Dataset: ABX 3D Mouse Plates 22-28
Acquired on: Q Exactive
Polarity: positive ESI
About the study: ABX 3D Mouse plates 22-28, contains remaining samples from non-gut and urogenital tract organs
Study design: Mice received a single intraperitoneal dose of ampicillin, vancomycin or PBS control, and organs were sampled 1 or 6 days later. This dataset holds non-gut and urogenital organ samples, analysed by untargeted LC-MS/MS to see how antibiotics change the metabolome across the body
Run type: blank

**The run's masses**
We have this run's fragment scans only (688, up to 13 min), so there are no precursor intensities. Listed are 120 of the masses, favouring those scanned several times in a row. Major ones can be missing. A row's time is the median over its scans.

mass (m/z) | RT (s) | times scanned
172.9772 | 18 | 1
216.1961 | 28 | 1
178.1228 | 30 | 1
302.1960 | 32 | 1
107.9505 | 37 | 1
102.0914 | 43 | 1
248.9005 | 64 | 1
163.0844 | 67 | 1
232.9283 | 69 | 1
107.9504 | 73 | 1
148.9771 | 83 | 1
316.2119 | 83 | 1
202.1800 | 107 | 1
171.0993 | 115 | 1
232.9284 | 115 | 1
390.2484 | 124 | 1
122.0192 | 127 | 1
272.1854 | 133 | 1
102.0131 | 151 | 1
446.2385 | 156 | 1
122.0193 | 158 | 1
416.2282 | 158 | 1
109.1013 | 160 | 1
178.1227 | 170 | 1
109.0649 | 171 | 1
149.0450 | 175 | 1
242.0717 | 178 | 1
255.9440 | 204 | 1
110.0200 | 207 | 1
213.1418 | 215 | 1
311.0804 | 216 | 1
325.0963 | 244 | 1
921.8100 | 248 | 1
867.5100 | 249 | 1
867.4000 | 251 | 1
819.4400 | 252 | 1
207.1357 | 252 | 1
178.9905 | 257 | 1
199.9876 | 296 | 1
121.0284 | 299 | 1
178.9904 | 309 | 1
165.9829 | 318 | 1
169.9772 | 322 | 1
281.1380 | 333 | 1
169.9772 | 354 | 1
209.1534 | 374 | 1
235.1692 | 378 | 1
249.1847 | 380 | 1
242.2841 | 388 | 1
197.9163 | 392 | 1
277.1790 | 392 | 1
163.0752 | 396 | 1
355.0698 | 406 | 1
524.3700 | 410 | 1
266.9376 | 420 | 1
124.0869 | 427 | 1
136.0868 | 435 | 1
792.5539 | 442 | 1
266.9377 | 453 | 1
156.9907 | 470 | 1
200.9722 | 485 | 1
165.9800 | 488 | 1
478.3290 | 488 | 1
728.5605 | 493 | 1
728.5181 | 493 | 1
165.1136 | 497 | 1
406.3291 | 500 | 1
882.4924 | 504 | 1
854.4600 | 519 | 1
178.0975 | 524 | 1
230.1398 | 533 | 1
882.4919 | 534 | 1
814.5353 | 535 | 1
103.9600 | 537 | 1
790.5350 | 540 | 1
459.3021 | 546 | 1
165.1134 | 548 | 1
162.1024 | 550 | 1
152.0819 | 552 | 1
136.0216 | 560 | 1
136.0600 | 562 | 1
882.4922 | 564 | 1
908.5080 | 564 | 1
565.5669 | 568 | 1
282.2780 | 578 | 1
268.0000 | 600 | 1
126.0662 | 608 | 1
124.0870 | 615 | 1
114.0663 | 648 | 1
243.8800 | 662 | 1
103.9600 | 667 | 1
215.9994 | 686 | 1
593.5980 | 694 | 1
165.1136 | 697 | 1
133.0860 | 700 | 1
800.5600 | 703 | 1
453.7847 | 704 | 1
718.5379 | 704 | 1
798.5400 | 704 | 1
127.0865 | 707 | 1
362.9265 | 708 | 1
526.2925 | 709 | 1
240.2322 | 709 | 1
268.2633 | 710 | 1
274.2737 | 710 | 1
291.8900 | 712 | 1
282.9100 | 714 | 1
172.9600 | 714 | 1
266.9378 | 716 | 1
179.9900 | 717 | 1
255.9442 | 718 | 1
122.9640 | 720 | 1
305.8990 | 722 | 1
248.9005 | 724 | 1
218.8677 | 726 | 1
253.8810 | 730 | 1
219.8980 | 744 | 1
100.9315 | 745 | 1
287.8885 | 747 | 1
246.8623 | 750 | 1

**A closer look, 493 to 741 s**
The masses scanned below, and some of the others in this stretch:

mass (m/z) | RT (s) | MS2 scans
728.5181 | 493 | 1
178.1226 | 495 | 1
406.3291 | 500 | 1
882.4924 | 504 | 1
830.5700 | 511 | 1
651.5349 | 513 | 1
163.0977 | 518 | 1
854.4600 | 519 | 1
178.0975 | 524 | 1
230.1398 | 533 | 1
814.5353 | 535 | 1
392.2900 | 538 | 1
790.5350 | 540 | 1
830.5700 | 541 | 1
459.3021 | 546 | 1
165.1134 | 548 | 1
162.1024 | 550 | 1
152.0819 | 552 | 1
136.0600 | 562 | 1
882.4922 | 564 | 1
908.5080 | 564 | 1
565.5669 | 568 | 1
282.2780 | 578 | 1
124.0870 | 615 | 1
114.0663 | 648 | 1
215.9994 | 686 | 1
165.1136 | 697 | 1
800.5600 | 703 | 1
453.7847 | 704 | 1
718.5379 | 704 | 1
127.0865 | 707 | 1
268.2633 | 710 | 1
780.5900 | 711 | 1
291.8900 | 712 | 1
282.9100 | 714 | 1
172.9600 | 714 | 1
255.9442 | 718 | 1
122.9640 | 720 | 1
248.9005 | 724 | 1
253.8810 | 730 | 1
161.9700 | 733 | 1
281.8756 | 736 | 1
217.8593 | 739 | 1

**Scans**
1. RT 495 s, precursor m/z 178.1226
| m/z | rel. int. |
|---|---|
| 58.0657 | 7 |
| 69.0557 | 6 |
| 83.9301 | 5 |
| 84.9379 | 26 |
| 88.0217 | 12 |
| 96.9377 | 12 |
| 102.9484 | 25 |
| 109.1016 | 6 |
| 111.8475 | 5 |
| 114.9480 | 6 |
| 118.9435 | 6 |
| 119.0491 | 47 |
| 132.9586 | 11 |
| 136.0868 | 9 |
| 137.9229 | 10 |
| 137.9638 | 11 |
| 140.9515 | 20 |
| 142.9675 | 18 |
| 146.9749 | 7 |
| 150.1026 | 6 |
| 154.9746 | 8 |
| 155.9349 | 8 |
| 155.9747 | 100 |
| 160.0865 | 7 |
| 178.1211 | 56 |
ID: Neutral losses: C3H9N to 119.0491.

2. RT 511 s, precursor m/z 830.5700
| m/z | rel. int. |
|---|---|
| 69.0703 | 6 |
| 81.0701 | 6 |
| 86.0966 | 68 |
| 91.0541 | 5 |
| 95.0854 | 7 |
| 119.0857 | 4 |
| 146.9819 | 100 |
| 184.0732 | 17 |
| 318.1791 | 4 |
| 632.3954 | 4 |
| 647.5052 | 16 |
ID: C46H82NNaO8P+; most likely C46H82NO8P as [M+Na]+. No structure assigned. Likely class: Glycerophospholipids.
Fragment ions:
  69.0703: C5H9+
  81.0701: C6H9+
  86.0966: C5H12N+
  91.0541: C7H7+
  95.0854: C7H11+
  119.0857: C9H11+
  146.9819: C2H5NaO4P+

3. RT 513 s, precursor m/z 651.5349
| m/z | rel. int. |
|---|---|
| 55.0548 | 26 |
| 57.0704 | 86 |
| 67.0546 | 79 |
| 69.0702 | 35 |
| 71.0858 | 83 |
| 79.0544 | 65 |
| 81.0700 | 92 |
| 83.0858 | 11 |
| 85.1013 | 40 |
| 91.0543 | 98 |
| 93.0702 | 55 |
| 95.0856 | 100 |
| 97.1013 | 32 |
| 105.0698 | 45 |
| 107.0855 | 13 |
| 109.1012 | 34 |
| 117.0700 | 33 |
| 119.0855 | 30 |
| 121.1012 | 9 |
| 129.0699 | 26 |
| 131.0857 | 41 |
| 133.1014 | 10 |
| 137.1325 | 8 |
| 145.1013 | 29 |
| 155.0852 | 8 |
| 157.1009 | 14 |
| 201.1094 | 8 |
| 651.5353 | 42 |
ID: Best ion formula, uncertain: C43H71O4+.
Fragment ions:
  55.0548: C4H7+
  57.0704: C4H9+
  67.0546: C5H7+
  69.0702: C5H9+
  71.0858: C5H11+
  79.0544: C6H7+
  81.0700: C6H9+
  83.0858: C6H11+
  85.1013: C6H13+
  91.0543: C7H7+
  93.0702: C7H9+
  95.0856: C7H11+
  97.1013: C7H13+
  105.0698: C8H9+
  107.0855: C8H11+
  109.1012: C8H13+
  117.0700: C9H9+
  119.0855: C9H11+
  121.1012: C9H13+
  129.0699: C10H9+
  131.0857: C10H11+
  133.1014: C10H13+
  137.1325: C10H17+
  145.1013: C11H13+
  155.0852: C12H11+
  157.1009: C12H13+
  651.5353: precursor

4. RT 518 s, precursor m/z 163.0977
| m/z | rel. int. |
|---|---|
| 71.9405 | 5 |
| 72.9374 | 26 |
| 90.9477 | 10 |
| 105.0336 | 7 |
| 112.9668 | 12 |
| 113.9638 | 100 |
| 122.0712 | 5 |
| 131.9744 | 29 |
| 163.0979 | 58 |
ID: Best ion formula, uncertain: C8H11N4+. This spectrum alone may not be enough to confirm it. Much of the strong signal is not assigned to this ion.

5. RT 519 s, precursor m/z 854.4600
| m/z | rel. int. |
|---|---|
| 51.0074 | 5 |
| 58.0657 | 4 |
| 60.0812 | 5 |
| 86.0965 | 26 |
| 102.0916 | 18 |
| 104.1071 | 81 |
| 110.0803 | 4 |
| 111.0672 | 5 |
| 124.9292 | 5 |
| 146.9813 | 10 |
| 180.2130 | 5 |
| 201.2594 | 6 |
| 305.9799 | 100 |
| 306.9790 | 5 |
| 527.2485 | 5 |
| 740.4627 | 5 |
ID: Unassigned.

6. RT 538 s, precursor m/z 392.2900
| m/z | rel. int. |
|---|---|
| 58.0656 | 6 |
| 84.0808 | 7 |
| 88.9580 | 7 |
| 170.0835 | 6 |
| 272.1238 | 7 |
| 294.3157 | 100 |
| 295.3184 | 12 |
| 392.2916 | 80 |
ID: Unknown.

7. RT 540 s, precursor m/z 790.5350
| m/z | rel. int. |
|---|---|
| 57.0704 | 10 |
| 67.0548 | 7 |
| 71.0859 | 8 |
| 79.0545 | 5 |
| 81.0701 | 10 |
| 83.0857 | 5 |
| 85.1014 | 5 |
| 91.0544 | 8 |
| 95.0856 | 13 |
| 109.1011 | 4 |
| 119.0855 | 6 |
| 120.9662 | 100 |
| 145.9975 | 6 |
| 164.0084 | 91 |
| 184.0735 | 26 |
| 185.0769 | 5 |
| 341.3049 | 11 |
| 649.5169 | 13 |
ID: Best ion formula, uncertain: C43H78NNaO8P+. Likely class: Glycerophospholipids.
Fragment ions:
  57.0704: C4H9+
  67.0548: C5H7+
  71.0859: C5H11+
  79.0545: C6H7+
  81.0701: C6H9+
  83.0857: C6H11+
  85.1014: C6H13+
  91.0544: C7H7+
  95.0856: C7H11+
  109.1011: C8H13+
  119.0855: C9H11+
  145.9975: C2H6NNaO3P+
  164.0084: C2H8NNaO4P+
  341.3049: C21H41O3+
  649.5169: C41H70NaO4+

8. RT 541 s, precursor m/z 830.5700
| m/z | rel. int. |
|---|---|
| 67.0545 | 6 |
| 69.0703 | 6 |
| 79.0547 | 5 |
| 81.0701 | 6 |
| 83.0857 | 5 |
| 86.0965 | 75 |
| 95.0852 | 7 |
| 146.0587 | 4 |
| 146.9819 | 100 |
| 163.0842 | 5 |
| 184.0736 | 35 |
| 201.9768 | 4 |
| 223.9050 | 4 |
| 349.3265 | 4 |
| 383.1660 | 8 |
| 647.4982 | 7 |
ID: C46H82NNaO8P+; most likely C46H82NO8P as [M+Na]+. No structure assigned. Likely class: Glycerophospholipids.
Fragment ions:
  67.0545: C5H7+
  69.0703: C5H9+
  79.0547: C6H7+
  81.0701: C6H9+
  83.0857: C6H11+
  86.0965: C5H12N+
  95.0852: C7H11+
  146.0587: C7H9NNaO+
  146.9819: C2H5NaO4P+

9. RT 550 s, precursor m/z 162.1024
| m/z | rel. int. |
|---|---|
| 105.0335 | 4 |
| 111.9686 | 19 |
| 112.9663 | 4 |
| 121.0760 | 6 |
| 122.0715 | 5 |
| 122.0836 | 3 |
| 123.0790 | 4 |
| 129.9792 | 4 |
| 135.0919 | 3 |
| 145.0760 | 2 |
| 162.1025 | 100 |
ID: The ion is C9H12N3+.

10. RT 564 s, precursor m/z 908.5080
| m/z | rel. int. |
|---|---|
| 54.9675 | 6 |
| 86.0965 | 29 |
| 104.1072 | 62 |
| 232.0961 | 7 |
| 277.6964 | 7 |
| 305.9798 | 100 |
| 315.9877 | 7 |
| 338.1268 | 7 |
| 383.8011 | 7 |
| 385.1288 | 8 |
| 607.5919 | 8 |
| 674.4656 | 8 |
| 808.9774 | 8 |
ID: No confident match or formula.

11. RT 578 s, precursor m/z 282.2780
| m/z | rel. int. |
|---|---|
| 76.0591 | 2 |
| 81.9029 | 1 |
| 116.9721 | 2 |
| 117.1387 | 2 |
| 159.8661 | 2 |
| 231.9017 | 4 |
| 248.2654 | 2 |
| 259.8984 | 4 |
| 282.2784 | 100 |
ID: Best ion formula, uncertain: C18H36NO+. This scan alone may not settle the call.

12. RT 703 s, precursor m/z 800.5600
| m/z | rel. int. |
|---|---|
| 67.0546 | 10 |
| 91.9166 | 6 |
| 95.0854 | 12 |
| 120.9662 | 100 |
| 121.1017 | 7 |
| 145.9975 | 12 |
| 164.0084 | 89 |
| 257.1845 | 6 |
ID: Best ion formula, uncertain: C45H80NNaO7P+. Another ion of the same compound would help confirm this.
Fragment ions:
  67.0546: C5H7+
  95.0854: C7H11+
  121.1017: C9H13+
  145.9975: C2H6NNaO3P+
  164.0084: C2H8NNaO4P+

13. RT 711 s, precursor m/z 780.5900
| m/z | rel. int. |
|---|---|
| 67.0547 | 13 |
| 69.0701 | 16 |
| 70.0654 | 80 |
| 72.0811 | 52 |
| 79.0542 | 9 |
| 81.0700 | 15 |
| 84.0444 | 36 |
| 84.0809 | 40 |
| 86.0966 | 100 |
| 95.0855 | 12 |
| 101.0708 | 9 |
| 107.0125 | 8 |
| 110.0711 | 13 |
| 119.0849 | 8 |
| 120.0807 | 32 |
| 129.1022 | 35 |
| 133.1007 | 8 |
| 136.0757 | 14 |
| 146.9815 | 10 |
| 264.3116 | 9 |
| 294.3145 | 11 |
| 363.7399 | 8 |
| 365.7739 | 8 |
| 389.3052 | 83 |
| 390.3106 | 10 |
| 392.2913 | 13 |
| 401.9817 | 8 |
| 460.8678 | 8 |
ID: Best ion formula, uncertain: C45H83NO7P+.
Fragment ions:
  67.0547: C5H7+
  69.0701: C5H9+
  70.0654: C4H8N+
  72.0811: C4H10N+
  79.0542: C6H7+
  81.0700: C6H9+
  84.0444: C4H6NO+
  84.0809: C5H10N+
  86.0966: C5H12N+
  95.0855: C7H11+
  119.0849: C9H11+
  120.0807: C8H10N+
  133.1007: C10H13+
  136.0757: C8H10NO+
  294.3145: C20H40N+
  389.3052: C25H41O3+
  392.2913: C20H43NO4P+

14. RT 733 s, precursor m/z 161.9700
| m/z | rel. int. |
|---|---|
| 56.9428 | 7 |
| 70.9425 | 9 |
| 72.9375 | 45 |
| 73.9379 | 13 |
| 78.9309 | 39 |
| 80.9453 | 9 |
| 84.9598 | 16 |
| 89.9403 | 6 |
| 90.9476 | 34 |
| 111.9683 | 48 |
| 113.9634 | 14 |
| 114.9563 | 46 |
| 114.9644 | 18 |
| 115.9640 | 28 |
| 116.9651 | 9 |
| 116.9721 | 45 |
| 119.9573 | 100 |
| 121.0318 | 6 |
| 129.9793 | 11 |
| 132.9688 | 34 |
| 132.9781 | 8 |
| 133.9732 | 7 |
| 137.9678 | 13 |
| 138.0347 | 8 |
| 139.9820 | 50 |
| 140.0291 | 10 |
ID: Likely inorganic or metal-containing ion.

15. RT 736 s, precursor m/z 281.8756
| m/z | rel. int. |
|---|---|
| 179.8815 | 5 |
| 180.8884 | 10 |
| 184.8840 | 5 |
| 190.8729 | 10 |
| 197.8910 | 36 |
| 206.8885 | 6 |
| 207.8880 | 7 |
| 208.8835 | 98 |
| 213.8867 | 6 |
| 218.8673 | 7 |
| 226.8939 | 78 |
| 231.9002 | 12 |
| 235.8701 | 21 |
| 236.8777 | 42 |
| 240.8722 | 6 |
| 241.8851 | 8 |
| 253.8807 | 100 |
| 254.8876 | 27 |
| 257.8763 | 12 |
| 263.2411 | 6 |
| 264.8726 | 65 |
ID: Likely inorganic or metal-containing ion.

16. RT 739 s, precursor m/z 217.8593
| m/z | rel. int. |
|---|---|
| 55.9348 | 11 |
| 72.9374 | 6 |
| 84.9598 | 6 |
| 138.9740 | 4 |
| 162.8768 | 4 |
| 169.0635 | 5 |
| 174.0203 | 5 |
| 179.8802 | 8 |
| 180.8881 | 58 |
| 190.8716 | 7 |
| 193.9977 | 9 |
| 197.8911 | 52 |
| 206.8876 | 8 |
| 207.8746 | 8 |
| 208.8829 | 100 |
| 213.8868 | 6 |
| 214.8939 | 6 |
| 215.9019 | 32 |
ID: Likely inorganic or metal-containing ion.

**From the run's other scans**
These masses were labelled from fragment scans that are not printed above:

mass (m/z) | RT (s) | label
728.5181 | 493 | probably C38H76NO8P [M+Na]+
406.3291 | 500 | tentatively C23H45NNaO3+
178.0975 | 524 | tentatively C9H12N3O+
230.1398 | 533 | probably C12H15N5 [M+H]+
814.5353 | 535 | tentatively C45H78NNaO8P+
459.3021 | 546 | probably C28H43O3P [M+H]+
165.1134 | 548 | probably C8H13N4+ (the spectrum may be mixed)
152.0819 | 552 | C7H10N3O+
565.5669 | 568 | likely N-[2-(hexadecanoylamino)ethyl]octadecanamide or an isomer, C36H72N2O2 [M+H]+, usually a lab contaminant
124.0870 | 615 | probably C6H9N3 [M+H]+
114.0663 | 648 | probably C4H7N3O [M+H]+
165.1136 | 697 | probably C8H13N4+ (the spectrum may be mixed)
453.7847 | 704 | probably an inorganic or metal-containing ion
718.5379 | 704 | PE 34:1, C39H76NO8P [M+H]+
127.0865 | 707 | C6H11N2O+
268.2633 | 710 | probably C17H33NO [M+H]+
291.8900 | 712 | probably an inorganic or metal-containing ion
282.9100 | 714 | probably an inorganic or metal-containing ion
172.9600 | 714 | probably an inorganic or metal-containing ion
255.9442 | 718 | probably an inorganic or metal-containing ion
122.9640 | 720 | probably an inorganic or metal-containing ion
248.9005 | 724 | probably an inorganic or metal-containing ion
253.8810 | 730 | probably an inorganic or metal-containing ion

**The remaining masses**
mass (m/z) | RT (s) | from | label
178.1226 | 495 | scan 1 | unassigned
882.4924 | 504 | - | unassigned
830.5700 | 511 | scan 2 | probably C46H82NO8P [M+Na]+
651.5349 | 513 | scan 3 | tentatively C43H71O4+
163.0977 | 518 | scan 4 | tentatively C8H11N4+ (the spectrum may be mixed)
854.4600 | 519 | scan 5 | unassigned
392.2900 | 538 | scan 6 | unassigned
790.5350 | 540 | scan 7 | tentatively C43H78NNaO8P+
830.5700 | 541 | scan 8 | probably C46H82NO8P [M+Na]+
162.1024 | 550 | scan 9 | probably C9H12N3+
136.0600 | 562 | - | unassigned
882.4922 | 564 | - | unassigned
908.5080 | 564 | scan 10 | unassigned
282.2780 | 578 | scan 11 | tentatively C18H36NO+
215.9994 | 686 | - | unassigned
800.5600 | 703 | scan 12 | tentatively C45H80NNaO7P+
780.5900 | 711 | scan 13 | tentatively C45H83NO7P+
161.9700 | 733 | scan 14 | probably an inorganic or metal-containing ion
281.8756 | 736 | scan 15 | probably an inorganic or metal-containing ion
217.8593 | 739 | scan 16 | probably an inorganic or metal-containing ion